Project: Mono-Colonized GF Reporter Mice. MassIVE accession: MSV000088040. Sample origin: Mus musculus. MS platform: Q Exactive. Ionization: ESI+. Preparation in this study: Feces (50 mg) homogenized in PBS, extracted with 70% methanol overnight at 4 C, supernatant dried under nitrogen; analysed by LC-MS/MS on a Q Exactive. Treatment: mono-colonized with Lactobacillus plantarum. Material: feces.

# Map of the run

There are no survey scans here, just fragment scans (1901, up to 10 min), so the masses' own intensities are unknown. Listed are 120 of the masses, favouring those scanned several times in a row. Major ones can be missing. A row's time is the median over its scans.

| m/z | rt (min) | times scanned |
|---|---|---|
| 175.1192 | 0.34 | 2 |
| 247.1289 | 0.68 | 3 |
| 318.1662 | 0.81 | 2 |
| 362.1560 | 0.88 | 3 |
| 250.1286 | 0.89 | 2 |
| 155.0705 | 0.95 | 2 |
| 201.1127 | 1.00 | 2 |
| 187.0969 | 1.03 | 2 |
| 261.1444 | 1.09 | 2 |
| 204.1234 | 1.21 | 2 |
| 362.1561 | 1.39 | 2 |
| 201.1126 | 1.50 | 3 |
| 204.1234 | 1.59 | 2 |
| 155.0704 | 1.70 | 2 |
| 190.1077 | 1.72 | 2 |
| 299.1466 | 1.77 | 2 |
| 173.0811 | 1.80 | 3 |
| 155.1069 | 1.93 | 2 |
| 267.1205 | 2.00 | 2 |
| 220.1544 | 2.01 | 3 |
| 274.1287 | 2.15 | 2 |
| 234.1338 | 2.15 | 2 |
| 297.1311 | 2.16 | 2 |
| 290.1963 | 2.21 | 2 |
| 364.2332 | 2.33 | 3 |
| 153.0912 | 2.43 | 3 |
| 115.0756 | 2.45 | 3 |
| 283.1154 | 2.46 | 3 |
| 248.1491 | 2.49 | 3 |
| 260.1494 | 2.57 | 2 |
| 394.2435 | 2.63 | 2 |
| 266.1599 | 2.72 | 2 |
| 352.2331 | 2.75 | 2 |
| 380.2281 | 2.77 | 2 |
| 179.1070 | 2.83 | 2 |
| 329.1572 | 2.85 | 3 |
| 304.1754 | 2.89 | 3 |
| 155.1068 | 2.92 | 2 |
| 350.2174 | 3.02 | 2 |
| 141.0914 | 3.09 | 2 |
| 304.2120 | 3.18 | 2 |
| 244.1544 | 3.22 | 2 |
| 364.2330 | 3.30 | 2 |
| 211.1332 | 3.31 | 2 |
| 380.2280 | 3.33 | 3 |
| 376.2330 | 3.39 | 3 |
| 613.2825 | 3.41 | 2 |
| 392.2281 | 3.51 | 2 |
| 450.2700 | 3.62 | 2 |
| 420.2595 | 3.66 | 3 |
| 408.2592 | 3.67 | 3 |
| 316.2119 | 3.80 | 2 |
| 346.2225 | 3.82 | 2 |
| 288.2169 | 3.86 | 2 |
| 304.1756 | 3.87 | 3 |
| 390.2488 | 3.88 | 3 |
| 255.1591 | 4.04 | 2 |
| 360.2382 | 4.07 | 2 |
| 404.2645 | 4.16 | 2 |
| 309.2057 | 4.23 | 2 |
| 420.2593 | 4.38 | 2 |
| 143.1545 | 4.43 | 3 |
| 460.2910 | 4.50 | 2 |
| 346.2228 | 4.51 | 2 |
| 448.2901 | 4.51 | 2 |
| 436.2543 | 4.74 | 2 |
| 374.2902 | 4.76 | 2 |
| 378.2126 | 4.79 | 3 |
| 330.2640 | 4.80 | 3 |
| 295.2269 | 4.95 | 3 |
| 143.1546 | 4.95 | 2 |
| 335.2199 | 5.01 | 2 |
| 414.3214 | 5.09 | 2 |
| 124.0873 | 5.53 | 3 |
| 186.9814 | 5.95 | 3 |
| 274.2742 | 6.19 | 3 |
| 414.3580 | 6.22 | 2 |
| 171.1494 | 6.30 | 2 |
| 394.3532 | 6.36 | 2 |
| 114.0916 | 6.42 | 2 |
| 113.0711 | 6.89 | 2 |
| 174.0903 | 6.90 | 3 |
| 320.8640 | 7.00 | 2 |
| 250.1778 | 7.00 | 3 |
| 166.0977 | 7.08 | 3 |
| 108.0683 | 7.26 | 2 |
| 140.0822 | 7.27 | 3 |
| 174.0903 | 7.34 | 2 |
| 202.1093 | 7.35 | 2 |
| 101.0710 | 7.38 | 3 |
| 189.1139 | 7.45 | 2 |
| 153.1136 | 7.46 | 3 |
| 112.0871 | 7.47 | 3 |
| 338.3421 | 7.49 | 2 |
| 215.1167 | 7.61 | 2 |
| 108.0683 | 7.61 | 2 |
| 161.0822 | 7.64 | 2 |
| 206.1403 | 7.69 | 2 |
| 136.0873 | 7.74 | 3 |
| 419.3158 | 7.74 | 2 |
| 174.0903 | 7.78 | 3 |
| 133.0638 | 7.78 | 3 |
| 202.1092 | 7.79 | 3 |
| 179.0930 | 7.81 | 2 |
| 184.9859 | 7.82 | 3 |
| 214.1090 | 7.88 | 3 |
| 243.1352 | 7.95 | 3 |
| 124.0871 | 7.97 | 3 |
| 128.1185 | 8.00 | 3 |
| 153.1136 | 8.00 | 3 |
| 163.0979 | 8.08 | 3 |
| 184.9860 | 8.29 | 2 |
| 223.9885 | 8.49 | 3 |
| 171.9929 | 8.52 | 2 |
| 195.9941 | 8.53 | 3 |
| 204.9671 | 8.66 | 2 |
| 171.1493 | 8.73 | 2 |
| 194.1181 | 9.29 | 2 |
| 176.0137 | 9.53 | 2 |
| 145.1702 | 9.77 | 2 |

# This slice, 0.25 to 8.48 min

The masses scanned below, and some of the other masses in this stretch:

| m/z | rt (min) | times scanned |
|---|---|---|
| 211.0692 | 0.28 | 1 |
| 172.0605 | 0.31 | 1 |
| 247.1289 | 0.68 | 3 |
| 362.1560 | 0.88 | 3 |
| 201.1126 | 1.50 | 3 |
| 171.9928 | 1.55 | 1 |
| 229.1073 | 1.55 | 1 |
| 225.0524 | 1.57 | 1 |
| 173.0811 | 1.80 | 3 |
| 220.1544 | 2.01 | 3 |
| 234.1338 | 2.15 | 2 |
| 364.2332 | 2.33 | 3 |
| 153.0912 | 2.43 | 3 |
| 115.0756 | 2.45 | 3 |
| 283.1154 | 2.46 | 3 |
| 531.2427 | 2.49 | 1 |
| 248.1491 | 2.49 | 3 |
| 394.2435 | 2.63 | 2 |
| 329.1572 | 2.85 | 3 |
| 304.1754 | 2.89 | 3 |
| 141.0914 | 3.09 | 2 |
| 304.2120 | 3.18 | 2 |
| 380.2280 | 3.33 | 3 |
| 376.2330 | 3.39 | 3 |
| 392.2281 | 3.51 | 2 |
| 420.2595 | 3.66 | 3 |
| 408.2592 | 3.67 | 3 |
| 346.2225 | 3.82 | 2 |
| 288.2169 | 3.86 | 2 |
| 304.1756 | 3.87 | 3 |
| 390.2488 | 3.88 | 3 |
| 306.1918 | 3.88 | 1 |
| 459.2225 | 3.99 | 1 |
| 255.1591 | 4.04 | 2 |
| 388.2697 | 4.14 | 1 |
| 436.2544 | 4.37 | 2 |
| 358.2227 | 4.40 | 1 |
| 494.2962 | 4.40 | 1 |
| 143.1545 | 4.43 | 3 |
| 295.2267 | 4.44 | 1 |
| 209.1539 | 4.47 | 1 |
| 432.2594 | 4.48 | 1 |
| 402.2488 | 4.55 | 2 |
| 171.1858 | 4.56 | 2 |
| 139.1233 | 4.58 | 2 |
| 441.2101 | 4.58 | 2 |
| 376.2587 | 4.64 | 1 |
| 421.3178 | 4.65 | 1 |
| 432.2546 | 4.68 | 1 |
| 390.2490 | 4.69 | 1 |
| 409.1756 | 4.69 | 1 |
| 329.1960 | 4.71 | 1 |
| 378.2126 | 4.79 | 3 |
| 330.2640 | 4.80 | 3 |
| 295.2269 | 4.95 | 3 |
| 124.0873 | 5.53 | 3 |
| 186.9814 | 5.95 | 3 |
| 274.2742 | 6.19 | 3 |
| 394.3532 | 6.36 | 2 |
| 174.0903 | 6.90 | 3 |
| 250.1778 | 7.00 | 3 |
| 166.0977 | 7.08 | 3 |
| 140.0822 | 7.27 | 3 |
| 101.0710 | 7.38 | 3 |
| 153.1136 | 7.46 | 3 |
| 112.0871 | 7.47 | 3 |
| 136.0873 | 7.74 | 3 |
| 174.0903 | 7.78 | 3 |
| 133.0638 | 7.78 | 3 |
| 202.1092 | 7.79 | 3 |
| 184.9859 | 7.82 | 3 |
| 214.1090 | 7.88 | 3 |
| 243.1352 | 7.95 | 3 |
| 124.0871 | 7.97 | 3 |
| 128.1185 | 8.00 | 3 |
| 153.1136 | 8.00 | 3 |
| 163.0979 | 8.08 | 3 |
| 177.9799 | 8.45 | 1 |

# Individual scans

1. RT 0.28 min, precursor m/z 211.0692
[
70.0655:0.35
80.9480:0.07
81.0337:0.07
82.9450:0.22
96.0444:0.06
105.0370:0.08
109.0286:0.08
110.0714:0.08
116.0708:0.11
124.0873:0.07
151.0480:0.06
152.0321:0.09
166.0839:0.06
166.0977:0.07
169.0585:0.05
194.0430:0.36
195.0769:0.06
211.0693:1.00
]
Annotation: [M+Na]+ of C7H12N2O4; a weak lead is Aceglutamide, CC(=O)NC(CCC(N)=O)C(=O)O or something close to it.
Peak formulas, by exact mass:
- 70.0655 C4H8N+
- 81.0337 C5H5O+
- 96.0444 C5H6NO+
- 109.0286 C6H5O2+
- 116.0708 C5H10NO2+
- 151.0480 C5H8N2NaO2+
- 152.0321 C5H7NNaO3+
- 169.0585 C5H10N2NaO3+
- 194.0430 C7H9NNaO4+
- 211.0693 C7H12N2NaO4+ precursor
Candidates for C7H12N2O4 [M+Na]+, with the chance of each:
- Aceglutamide, CC(=O)NC(CCC(N)=O)C(=O)O: 0.25
- none of these: 0.75

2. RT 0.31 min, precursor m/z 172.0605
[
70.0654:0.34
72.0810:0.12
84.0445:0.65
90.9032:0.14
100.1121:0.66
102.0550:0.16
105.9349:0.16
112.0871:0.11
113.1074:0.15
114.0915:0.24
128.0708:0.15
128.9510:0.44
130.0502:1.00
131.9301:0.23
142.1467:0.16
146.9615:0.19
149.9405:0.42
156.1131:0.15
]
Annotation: The ion is C7H10NO4+. Much of the strong signal is not assigned to this ion.

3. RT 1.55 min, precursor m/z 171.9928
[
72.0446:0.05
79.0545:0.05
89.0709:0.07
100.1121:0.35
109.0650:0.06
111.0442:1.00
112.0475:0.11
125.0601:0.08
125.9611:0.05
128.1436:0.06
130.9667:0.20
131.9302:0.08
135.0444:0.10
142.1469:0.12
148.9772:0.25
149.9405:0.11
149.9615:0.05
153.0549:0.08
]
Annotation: Likely iron adduct ion: FeC4H8N2O2+. This scan alone may not settle the call.

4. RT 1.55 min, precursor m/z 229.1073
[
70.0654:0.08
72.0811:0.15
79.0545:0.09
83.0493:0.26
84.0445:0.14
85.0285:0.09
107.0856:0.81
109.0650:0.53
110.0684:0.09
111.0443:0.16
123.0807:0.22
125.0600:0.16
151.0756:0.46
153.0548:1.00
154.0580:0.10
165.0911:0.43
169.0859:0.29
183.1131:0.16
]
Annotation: Likely formula C11H16O5 ([M+H]+, ion C11H17O5+).
Peak formulas, by exact mass:
- 79.0545 C6H7+
- 83.0493 C5H7O+
- 85.0285 C4H5O2+
- 107.0856 C8H11+
- 109.0650 C7H9O+
- 111.0443 C6H7O2+
- 125.0600 C7H9O2+
- 151.0756 C9H11O2+
- 153.0548 C8H9O3+
- 165.0911 C10H13O2+
- 169.0859 C9H13O3+

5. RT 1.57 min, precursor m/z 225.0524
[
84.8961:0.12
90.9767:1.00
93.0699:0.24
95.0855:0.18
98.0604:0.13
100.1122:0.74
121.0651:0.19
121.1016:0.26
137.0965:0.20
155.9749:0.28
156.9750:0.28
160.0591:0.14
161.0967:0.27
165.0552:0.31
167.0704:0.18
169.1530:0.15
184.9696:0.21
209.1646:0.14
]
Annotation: By mass alone: 121.0651 C8H9O+, 98.0604 C5H8NO+. Formula: undetermined. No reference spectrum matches.

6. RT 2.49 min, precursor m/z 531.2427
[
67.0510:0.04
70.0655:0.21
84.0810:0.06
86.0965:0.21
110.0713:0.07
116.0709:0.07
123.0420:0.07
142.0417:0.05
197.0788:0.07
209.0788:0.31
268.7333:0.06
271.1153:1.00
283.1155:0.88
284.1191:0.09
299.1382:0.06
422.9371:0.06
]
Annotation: By mass alone: 116.0709 C5H10NO2+, 110.0713 C5H8N3+, 86.0965 C5H12N+, 84.0810 C5H10N+, 70.0655 C4H8N+. Possible markers: 86.0965 (leucine or isoleucine immonium), 70.0655 (proline immonium). Formula: undetermined. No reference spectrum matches.

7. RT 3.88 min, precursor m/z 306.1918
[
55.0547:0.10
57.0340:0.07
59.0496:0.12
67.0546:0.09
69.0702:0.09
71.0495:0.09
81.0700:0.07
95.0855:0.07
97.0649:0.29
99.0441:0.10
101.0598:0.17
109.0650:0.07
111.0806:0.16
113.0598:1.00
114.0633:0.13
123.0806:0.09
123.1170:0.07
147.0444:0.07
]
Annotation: Likely formula C14H24O6 ([M+NH4]+, ion C14H28NO6+).
Peak formulas, by exact mass:
- 55.0547 C4H7+
- 57.0340 C3H5O+
- 59.0496 C3H7O+
- 67.0546 C5H7+
- 69.0702 C5H9+
- 71.0495 C4H7O+
- 81.0700 C6H9+
- 95.0855 C7H11+
- 97.0649 C6H9O+
- 99.0441 C5H7O2+
- 101.0598 C5H9O2+
- 109.0650 C7H9O+
- 111.0806 C7H11O+
- 113.0598 C6H9O2+
- 123.1170 C9H15+
- 147.0444 C9H7O2+

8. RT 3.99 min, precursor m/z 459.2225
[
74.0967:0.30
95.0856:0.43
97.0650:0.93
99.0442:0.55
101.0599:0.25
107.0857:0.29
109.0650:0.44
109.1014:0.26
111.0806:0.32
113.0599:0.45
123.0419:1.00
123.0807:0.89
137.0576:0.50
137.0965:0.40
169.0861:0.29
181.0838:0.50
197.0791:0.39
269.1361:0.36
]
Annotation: By mass alone: 137.0965 C9H13O+, 113.0599 C6H9O2+, 111.0806 C7H11O+, 109.1014 C8H13+, 109.0650 C7H9O+, 107.0857 C8H11+, 101.0599 C5H9O2+, 99.0442 C5H7O2+, 97.0650 C6H9O+, 95.0856 C7H11+, 74.0967 C4H12N+. Formula: undetermined. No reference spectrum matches.

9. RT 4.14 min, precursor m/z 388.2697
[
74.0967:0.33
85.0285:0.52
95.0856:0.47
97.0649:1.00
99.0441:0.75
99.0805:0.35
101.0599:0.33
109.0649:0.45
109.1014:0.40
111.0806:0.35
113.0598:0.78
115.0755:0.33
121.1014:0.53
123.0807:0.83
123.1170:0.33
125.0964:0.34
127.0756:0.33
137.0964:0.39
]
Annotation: [M+H]+ of CAR 13:1;O2, C20H37NO6 (rule-based lipid annotation).
Peak formulas, by exact mass:
- 74.0967 C4H12N+
- 85.0285 C4H5O2+
- 95.0856 C7H11+
- 97.0649 C6H9O+
- 99.0441 C5H7O2+
- 99.0805 C6H11O+
- 101.0599 C5H9O2+
- 109.0649 C7H9O+
- 109.1014 C8H13+
- 111.0806 C7H11O+
- 113.0598 C6H9O2+
- 115.0755 C6H11O2+
- 123.1170 C9H15+
- 125.0964 C8H13O+
- 127.0756 C7H11O2+
- 137.0964 C9H13O+

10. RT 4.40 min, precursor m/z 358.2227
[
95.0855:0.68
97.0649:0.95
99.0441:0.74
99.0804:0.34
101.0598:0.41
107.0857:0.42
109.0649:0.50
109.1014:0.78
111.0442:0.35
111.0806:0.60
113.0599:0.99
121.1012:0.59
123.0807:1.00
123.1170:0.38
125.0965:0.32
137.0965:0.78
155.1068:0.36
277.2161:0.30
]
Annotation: Likely formula C18H28O6 ([M+NH4]+, ion C18H32NO6+).
Peak formulas, by exact mass:
- 95.0855 C7H11+
- 97.0649 C6H9O+
- 99.0441 C5H7O2+
- 99.0804 C6H11O+
- 101.0598 C5H9O2+
- 107.0857 C8H11+
- 109.0649 C7H9O+
- 109.1014 C8H13+
- 111.0442 C6H7O2+
- 111.0806 C7H11O+
- 113.0599 C6H9O2+
- 123.1170 C9H15+
- 125.0965 C8H13O+
- 137.0965 C9H13O+
- 155.1068 C9H15O2+

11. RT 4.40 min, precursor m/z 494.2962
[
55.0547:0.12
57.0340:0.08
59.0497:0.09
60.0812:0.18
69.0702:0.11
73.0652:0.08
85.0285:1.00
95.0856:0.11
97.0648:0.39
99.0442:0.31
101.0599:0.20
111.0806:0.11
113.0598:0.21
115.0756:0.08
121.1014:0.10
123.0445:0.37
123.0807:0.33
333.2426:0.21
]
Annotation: Likely formula C23H43NO10 ([M+H]+, ion C23H44NO10+).
Peak formulas, by exact mass:
- 55.0547 C4H7+
- 57.0340 C3H5O+
- 59.0497 C3H7O+
- 60.0812 C3H10N+
- 69.0702 C5H9+
- 73.0652 C4H9O+
- 85.0285 C4H5O2+
- 95.0856 C7H11+
- 97.0648 C6H9O+
- 99.0442 C5H7O2+
- 101.0599 C5H9O2+
- 111.0806 C7H11O+
- 113.0598 C6H9O2+
- 115.0756 C6H11O2+
- 123.0445 C7H7O2+
- 333.2426 C21H33O3+

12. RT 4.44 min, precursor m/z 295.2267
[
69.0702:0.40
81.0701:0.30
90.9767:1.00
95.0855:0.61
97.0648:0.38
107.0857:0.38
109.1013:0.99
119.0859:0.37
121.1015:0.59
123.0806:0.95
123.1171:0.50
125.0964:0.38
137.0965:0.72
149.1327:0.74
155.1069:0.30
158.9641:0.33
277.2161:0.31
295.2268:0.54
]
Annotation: The ion is C18H31O3+.
Peak formulas, by exact mass:
- 69.0702 C5H9+
- 81.0701 C6H9+
- 95.0855 C7H11+
- 97.0648 C6H9O+
- 107.0857 C8H11+
- 109.1013 C8H13+
- 119.0859 C9H11+
- 123.1171 C9H15+
- 125.0964 C8H13O+
- 137.0965 C9H13O+
- 149.1327 C11H17+
- 155.1069 C9H15O2+
- 277.2161 C18H29O2+
- 295.2268 C18H31O3+ precursor

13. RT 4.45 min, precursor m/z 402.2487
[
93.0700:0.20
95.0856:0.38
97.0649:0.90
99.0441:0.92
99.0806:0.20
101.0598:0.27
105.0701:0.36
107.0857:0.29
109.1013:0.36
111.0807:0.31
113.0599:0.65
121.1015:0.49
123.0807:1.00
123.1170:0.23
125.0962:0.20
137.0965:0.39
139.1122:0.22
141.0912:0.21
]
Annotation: Best ion formula, uncertain: C20H36NO7+.
Peak formulas, by exact mass:
- 93.0700 C7H9+
- 95.0856 C7H11+
- 97.0649 C6H9O+
- 99.0441 C5H7O2+
- 99.0806 C6H11O+
- 101.0598 C5H9O2+
- 105.0701 C8H9+
- 107.0857 C8H11+
- 109.1013 C8H13+
- 111.0807 C7H11O+
- 113.0599 C6H9O2+
- 123.1170 C9H15+
- 125.0962 C8H13O+
- 137.0965 C9H13O+
- 139.1122 C9H15O+
- 141.0912 C8H13O2+

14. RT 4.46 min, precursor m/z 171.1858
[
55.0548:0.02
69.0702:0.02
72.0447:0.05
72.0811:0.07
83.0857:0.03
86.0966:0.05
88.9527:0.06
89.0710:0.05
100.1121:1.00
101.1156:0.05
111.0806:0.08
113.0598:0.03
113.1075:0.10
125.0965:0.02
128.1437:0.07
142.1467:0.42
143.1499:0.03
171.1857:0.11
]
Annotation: Likely formula C10H22N2 ([M+H]+, ion C10H23N2+).
Peak formulas, by exact mass:
- 72.0811 C4H10N+
- 86.0966 C5H12N+
- 100.1121 C6H14N+
- 113.1075 C6H13N2+
- 128.1437 C8H18N+
- 171.1857 C10H23N2+ precursor
Candidates for C10H22N2 [M+H]+, with the chance of each:
- N,N,N',N'-tetraethylethene-1,2-diamine, CCN(C=CN(CC)CC)CC: 0.17
- none of these: 0.83

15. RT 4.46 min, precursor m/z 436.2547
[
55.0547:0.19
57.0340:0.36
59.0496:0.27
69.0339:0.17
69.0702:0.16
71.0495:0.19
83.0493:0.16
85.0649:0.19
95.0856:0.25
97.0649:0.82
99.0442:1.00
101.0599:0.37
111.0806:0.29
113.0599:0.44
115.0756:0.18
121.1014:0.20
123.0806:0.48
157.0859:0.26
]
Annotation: Likely formula C20H34O9 ([M+NH4]+, ion C20H38NO9+).
Peak formulas, by exact mass:
- 55.0547 C4H7+
- 57.0340 C3H5O+
- 59.0496 C3H7O+
- 69.0339 C4H5O+
- 69.0702 C5H9+
- 71.0495 C4H7O+
- 83.0493 C5H7O+
- 85.0649 C5H9O+
- 95.0856 C7H11+
- 97.0649 C6H9O+
- 99.0442 C5H7O2+
- 101.0599 C5H9O2+
- 111.0806 C7H11O+
- 113.0599 C6H9O2+
- 115.0756 C6H11O2+
- 157.0859 C8H13O3+

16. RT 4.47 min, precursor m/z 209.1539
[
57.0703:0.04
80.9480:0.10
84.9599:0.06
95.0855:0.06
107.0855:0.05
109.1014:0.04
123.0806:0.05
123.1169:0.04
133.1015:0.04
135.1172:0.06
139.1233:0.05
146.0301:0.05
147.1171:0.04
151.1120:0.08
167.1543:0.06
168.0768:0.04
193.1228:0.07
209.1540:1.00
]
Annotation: Likely formula C13H20O2 ([M+H]+, ion C13H21O2+).
Peak formulas, by exact mass:
- 57.0703 C4H9+
- 95.0855 C7H11+
- 107.0855 C8H11+
- 109.1014 C8H13+
- 123.1169 C9H15+
- 133.1015 C10H13+
- 135.1172 C10H15+
- 147.1171 C11H15+
- 151.1120 C10H15O+
- 193.1228 C12H17O2+
- 209.1540 C13H21O2+ precursor

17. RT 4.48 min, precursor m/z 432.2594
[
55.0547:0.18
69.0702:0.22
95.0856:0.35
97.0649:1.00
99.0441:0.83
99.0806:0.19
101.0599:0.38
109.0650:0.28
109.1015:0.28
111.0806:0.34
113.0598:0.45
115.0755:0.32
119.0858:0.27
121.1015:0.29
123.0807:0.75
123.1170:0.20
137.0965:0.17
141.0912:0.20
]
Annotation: Likely formula C21H34O8 ([M+NH4]+, ion C21H38NO8+).
Peak formulas, by exact mass:
- 55.0547 C4H7+
- 69.0702 C5H9+
- 95.0856 C7H11+
- 97.0649 C6H9O+
- 99.0441 C5H7O2+
- 99.0806 C6H11O+
- 101.0599 C5H9O2+
- 109.0650 C7H9O+
- 109.1015 C8H13+
- 111.0806 C7H11O+
- 113.0598 C6H9O2+
- 115.0755 C6H11O2+
- 119.0858 C9H11+
- 123.1170 C9H15+
- 137.0965 C9H13O+
- 141.0912 C8H13O2+

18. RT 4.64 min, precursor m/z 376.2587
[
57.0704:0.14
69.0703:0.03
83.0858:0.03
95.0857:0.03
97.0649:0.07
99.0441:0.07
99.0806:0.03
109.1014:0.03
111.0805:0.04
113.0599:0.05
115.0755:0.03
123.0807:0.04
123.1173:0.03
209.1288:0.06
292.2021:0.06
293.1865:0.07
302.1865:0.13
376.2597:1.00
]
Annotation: [M+H]+ of C21H33N3O3; best candidate, uncertain: CC(C)(C)C(=O)Nc1cc(NC(=O)C(C)(C)C)cc(NC(=O)C(C)(C)C)c1. This scan alone may not settle the call.
Peak formulas, by exact mass:
- 57.0704 C4H9+
- 69.0703 C5H9+
- 83.0858 C6H11+
- 95.0857 C7H11+
- 97.0649 C6H9O+
- 99.0441 C5H7O2+
- 99.0806 C6H11O+
- 109.1014 C8H13+
- 111.0805 C7H11O+
- 113.0599 C6H9O2+
- 115.0755 C6H11O2+
- 123.1173 C9H15+
- 209.1288 C11H17N2O2+
- 292.2021 C16H26N3O2+
- 293.1865 C16H25N2O3+
- 302.1865 C17H24N3O2+
- 376.2597 C21H34N3O3+ precursor
Candidates for C21H33N3O3 [M+H]+, with the chance of each:
- CC(C)(C)C(=O)Nc1cc(NC(=O)C(C)(C)C)cc(NC(=O)C(C)(C)C)c1: 0.64
- none of these: 0.36

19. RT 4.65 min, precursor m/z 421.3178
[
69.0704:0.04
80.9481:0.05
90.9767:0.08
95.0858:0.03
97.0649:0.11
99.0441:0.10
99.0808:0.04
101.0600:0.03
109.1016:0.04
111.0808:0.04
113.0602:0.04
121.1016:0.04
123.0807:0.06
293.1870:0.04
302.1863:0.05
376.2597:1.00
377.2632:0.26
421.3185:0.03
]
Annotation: Precursor loses C2H7N to 376.2597. By mass alone: 99.0441 C5H7O2+, 97.0649 C6H9O+. Tentative formulas, best first: C23H41N4O3+ 0.13. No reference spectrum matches.

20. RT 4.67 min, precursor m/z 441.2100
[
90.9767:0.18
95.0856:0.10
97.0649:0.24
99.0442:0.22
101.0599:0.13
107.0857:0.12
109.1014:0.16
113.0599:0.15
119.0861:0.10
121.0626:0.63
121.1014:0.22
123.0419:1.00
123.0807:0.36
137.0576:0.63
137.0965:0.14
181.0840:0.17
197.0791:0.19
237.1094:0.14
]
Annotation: Best ion formula, uncertain: C20H34NaO9+.
Peak formulas, by exact mass:
- 95.0856 C7H11+
- 97.0649 C6H9O+
- 99.0442 C5H7O2+
- 101.0599 C5H9O2+
- 107.0857 C8H11+
- 109.1014 C8H13+
- 113.0599 C6H9O2+
- 119.0861 C9H11+
- 121.0626 C6H10NaO+
- 123.0419 C5H8NaO2+
- 137.0576 C6H10NaO2+
- 137.0965 C9H13O+
- 181.0840 C8H14NaO3+
- 197.0791 C8H14NaO4+
- 237.1094 C11H18NaO4+

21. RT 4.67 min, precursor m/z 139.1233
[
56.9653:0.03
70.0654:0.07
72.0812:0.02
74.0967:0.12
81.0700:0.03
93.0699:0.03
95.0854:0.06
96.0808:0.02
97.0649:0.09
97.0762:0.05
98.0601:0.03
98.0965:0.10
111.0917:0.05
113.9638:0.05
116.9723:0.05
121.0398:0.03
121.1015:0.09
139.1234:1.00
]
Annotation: Best ion formula, uncertain: C8H15N2+. The call may need more than this one scan.
Peak formulas, by exact mass:
- 70.0654 C4H8N+
- 72.0812 C4H10N+
- 74.0967 C4H12N+
- 81.0700 C6H9+
- 93.0699 C7H9+
- 95.0854 C7H11+
- 96.0808 C6H10N+
- 97.0762 C5H9N2+
- 98.0965 C6H12N+
- 111.0917 C6H11N2+
- 139.1234 C8H15N2+ precursor

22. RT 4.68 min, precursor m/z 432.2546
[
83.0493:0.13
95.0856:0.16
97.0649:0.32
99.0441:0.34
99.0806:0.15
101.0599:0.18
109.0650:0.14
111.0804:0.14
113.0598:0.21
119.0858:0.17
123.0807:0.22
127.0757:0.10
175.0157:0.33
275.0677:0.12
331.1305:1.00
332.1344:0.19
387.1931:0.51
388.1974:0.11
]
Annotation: By mass alone: 127.0757 C7H11O2+, 119.0858 C9H11+, 113.0598 C6H9O2+, 109.0650 C7H9O+, 101.0599 C5H9O2+, 99.0806 C6H11O+, 99.0441 C5H7O2+, 97.0649 C6H9O+, 95.0856 C7H11+, 83.0493 C5H7O+. Formula: undetermined. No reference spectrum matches.

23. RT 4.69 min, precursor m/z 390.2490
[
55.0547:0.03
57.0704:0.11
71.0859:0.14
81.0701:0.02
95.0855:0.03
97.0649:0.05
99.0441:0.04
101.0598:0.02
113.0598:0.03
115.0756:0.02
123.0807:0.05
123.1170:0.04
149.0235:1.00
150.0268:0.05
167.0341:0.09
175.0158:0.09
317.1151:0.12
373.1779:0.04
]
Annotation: Best ion formula, uncertain: C19H36NO7+. This scan alone may not settle the call.
Peak formulas, by exact mass:
- 57.0704 C4H9+
- 71.0859 C5H11+
- 97.0649 C6H9O+
- 149.0235 C8H5O3+
- 167.0341 C8H7O4+

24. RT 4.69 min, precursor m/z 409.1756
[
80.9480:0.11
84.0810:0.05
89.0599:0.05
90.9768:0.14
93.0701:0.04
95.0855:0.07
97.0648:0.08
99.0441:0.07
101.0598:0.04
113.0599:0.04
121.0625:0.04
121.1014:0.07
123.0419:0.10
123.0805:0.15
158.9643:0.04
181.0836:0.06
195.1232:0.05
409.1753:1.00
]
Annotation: By mass alone: 113.0599 C6H9O2+, 101.0598 C5H9O2+, 99.0441 C5H7O2+, 97.0648 C6H9O+, 95.0855 C7H11+, 93.0701 C7H9+, 89.0599 C4H9O2+, 84.0810 C5H10N+. Possible markers: 89.0599 (polyethylene glycol unit), 84.0810 (lysine or pipecolate immonium). Formula: undetermined. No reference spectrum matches.

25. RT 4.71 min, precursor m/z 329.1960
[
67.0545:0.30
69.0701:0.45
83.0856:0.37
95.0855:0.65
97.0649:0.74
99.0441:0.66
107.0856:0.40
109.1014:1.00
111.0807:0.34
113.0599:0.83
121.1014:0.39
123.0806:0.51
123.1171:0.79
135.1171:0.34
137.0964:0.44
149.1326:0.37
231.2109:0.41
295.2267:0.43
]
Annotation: Best ion formula, uncertain: C17H29O6+.
Peak formulas, by exact mass:
- 67.0545 C5H7+
- 69.0701 C5H9+
- 83.0856 C6H11+
- 95.0855 C7H11+
- 97.0649 C6H9O+
- 99.0441 C5H7O2+
- 107.0856 C8H11+
- 109.1014 C8H13+
- 111.0807 C7H11O+
- 113.0599 C6H9O2+
- 123.1171 C9H15+
- 135.1171 C10H15+
- 137.0964 C9H13O+
- 149.1326 C11H17+

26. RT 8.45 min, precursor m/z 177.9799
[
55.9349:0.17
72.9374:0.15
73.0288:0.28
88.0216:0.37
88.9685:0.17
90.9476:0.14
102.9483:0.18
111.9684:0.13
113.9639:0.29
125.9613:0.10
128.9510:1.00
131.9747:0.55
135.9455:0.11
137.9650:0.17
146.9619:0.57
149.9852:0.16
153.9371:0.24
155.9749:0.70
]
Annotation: Reads as inorganic or metal-containing ion.

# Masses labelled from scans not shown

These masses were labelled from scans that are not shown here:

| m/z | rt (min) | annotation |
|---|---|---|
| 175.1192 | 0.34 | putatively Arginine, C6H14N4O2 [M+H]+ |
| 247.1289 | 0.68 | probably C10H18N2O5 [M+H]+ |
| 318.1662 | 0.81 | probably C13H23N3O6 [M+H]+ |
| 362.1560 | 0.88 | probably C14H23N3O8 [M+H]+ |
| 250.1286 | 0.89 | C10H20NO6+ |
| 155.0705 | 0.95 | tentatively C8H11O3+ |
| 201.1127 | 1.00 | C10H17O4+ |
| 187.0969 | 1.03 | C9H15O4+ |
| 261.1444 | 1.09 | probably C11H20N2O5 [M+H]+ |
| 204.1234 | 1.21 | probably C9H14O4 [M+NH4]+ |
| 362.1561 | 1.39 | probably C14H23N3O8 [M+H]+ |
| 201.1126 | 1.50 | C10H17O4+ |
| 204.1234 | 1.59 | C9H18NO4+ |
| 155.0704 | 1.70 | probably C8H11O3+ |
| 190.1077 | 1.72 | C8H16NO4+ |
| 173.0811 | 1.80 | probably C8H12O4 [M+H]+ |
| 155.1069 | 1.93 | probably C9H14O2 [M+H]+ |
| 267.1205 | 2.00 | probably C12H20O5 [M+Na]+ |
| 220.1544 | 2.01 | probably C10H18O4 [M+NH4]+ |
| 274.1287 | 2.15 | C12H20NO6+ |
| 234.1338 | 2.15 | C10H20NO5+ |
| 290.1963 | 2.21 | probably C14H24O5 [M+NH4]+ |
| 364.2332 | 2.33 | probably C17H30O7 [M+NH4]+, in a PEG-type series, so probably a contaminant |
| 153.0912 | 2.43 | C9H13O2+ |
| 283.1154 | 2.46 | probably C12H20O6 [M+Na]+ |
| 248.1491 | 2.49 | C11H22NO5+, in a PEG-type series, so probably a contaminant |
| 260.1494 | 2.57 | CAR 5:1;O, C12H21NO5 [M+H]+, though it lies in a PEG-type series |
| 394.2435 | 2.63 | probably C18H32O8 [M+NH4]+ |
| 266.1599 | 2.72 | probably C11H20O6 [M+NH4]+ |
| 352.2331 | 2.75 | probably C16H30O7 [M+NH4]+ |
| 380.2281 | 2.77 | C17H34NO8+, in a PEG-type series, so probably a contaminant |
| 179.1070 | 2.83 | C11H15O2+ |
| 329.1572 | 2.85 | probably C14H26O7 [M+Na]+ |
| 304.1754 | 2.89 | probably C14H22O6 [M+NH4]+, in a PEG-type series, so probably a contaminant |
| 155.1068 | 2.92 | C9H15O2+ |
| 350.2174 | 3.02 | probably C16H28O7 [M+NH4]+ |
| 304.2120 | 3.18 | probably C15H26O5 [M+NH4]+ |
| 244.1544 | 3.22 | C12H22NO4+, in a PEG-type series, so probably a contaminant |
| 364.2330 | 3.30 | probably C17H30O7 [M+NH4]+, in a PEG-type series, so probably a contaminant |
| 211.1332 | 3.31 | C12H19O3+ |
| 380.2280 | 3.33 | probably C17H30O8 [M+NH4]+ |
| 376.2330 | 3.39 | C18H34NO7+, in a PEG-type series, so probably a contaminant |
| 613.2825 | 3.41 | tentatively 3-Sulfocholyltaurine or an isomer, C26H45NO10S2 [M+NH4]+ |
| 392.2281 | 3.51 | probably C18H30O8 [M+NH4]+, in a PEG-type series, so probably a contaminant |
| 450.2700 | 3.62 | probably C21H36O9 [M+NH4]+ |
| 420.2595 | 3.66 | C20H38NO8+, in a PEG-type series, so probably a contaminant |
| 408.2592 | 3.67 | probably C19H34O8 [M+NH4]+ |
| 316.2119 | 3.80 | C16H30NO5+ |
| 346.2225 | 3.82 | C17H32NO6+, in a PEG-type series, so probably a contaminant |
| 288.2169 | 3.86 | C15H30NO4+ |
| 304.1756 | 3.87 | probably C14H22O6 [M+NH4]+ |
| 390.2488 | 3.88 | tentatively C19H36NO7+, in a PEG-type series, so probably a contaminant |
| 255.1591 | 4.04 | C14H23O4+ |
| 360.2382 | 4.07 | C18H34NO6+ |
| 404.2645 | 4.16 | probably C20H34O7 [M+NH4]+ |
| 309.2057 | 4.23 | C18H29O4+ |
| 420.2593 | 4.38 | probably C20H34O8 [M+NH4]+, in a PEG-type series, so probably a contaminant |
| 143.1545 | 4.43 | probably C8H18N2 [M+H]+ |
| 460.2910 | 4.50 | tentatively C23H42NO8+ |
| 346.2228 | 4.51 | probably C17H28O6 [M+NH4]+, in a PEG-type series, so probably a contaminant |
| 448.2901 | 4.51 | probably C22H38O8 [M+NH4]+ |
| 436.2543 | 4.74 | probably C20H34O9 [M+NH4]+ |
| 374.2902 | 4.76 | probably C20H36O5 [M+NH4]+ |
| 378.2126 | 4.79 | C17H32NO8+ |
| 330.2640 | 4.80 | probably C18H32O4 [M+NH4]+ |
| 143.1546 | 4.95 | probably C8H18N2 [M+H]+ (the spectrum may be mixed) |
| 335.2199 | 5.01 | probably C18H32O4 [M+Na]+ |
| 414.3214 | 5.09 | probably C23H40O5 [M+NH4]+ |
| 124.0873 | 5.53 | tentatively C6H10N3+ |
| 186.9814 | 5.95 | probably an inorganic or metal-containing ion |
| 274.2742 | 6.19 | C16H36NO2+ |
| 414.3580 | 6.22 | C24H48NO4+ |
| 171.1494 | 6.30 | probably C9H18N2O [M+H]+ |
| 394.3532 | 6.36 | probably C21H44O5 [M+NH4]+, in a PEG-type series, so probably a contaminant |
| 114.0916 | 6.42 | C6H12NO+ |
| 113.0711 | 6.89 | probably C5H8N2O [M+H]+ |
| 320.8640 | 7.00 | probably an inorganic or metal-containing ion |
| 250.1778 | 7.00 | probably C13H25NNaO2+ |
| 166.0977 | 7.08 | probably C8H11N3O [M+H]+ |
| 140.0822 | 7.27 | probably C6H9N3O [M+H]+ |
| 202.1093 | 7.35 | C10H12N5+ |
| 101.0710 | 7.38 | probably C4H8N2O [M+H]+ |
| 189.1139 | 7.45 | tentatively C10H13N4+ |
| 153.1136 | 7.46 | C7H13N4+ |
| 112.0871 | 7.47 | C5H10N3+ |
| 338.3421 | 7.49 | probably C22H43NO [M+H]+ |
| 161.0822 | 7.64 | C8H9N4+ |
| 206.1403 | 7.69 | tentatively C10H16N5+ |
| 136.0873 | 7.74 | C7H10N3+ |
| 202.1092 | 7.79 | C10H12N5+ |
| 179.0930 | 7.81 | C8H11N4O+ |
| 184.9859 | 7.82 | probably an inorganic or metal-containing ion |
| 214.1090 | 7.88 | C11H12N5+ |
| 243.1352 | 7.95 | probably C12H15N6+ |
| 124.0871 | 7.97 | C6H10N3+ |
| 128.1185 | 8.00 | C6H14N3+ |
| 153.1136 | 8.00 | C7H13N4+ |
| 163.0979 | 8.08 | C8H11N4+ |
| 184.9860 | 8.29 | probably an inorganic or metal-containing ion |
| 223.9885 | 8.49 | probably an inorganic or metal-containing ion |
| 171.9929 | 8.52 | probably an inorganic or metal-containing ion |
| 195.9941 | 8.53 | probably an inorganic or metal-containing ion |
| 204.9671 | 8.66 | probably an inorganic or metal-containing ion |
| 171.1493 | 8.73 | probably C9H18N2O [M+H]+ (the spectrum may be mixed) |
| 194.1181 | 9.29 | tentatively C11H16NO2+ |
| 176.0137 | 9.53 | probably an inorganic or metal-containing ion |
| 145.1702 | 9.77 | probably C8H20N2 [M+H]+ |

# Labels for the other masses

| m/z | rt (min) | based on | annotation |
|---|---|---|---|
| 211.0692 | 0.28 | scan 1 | tentatively Aceglutamide or an isomer, C7H12N2O4 [M+Na]+ |
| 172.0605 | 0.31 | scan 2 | probably C7H10NO4+ (the spectrum may be mixed) |
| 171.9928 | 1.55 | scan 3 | probably an iron adduct ion |
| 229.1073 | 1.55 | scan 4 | probably C11H16O5 [M+H]+ |
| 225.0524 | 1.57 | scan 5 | unassigned |
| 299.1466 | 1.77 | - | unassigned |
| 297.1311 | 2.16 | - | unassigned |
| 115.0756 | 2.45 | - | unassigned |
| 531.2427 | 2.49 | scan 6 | unassigned |
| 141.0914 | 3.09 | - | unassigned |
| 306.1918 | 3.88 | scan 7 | probably C14H24O6 [M+NH4]+ |
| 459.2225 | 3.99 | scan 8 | unassigned |
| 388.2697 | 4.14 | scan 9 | CAR 13:1;O2, C20H37NO6 [M+H]+ |
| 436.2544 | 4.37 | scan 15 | probably C20H34O9 [M+NH4]+ |
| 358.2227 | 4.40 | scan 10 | probably C18H28O6 [M+NH4]+ |
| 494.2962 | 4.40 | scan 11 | probably C23H43NO10 [M+H]+ |
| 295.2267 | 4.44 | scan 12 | C18H31O3+ |
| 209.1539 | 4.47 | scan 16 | probably C13H20O2 [M+H]+ |
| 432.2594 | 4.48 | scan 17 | probably C21H34O8 [M+NH4]+ |
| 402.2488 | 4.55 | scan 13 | tentatively C20H36NO7+ |
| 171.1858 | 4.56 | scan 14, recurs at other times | probably C10H22N2 [M+H]+ (perhaps background, or a peak's tail) |
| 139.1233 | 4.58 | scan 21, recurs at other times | tentatively C8H15N2+ (perhaps background, or a peak's tail) |
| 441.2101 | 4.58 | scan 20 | tentatively C20H34NaO9+ |
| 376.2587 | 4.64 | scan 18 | tentatively CC(C)(C)C(=O)Nc1cc(NC(=O)C(C)(C)C)cc(NC(=O)C(C)(C)C)c1, C21H33N3O3 [M+H]+, usually a lab contaminant |
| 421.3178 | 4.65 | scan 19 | unassigned |
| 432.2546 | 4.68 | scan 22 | unassigned |
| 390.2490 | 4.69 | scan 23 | tentatively C19H36NO7+, in a PEG-type series, so probably a contaminant |
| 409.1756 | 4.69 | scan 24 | unassigned |
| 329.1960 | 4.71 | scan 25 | tentatively C17H29O6+ |
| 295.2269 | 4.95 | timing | probably [M+H-H2O]+ of the molecule that gives 335.2199 (C18H32O4) |
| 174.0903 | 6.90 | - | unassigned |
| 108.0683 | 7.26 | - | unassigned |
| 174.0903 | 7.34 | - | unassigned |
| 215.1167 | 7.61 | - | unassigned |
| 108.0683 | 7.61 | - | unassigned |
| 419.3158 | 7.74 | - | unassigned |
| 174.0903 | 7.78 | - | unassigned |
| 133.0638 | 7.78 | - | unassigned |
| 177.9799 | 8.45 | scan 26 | probably an inorganic or metal-containing ion |

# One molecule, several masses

- At 5.01 min, 2 masses probably come from one molecule, C18H32O4: 335.2199 [M+Na]+ and 295.2269 [M+H-H2O]+.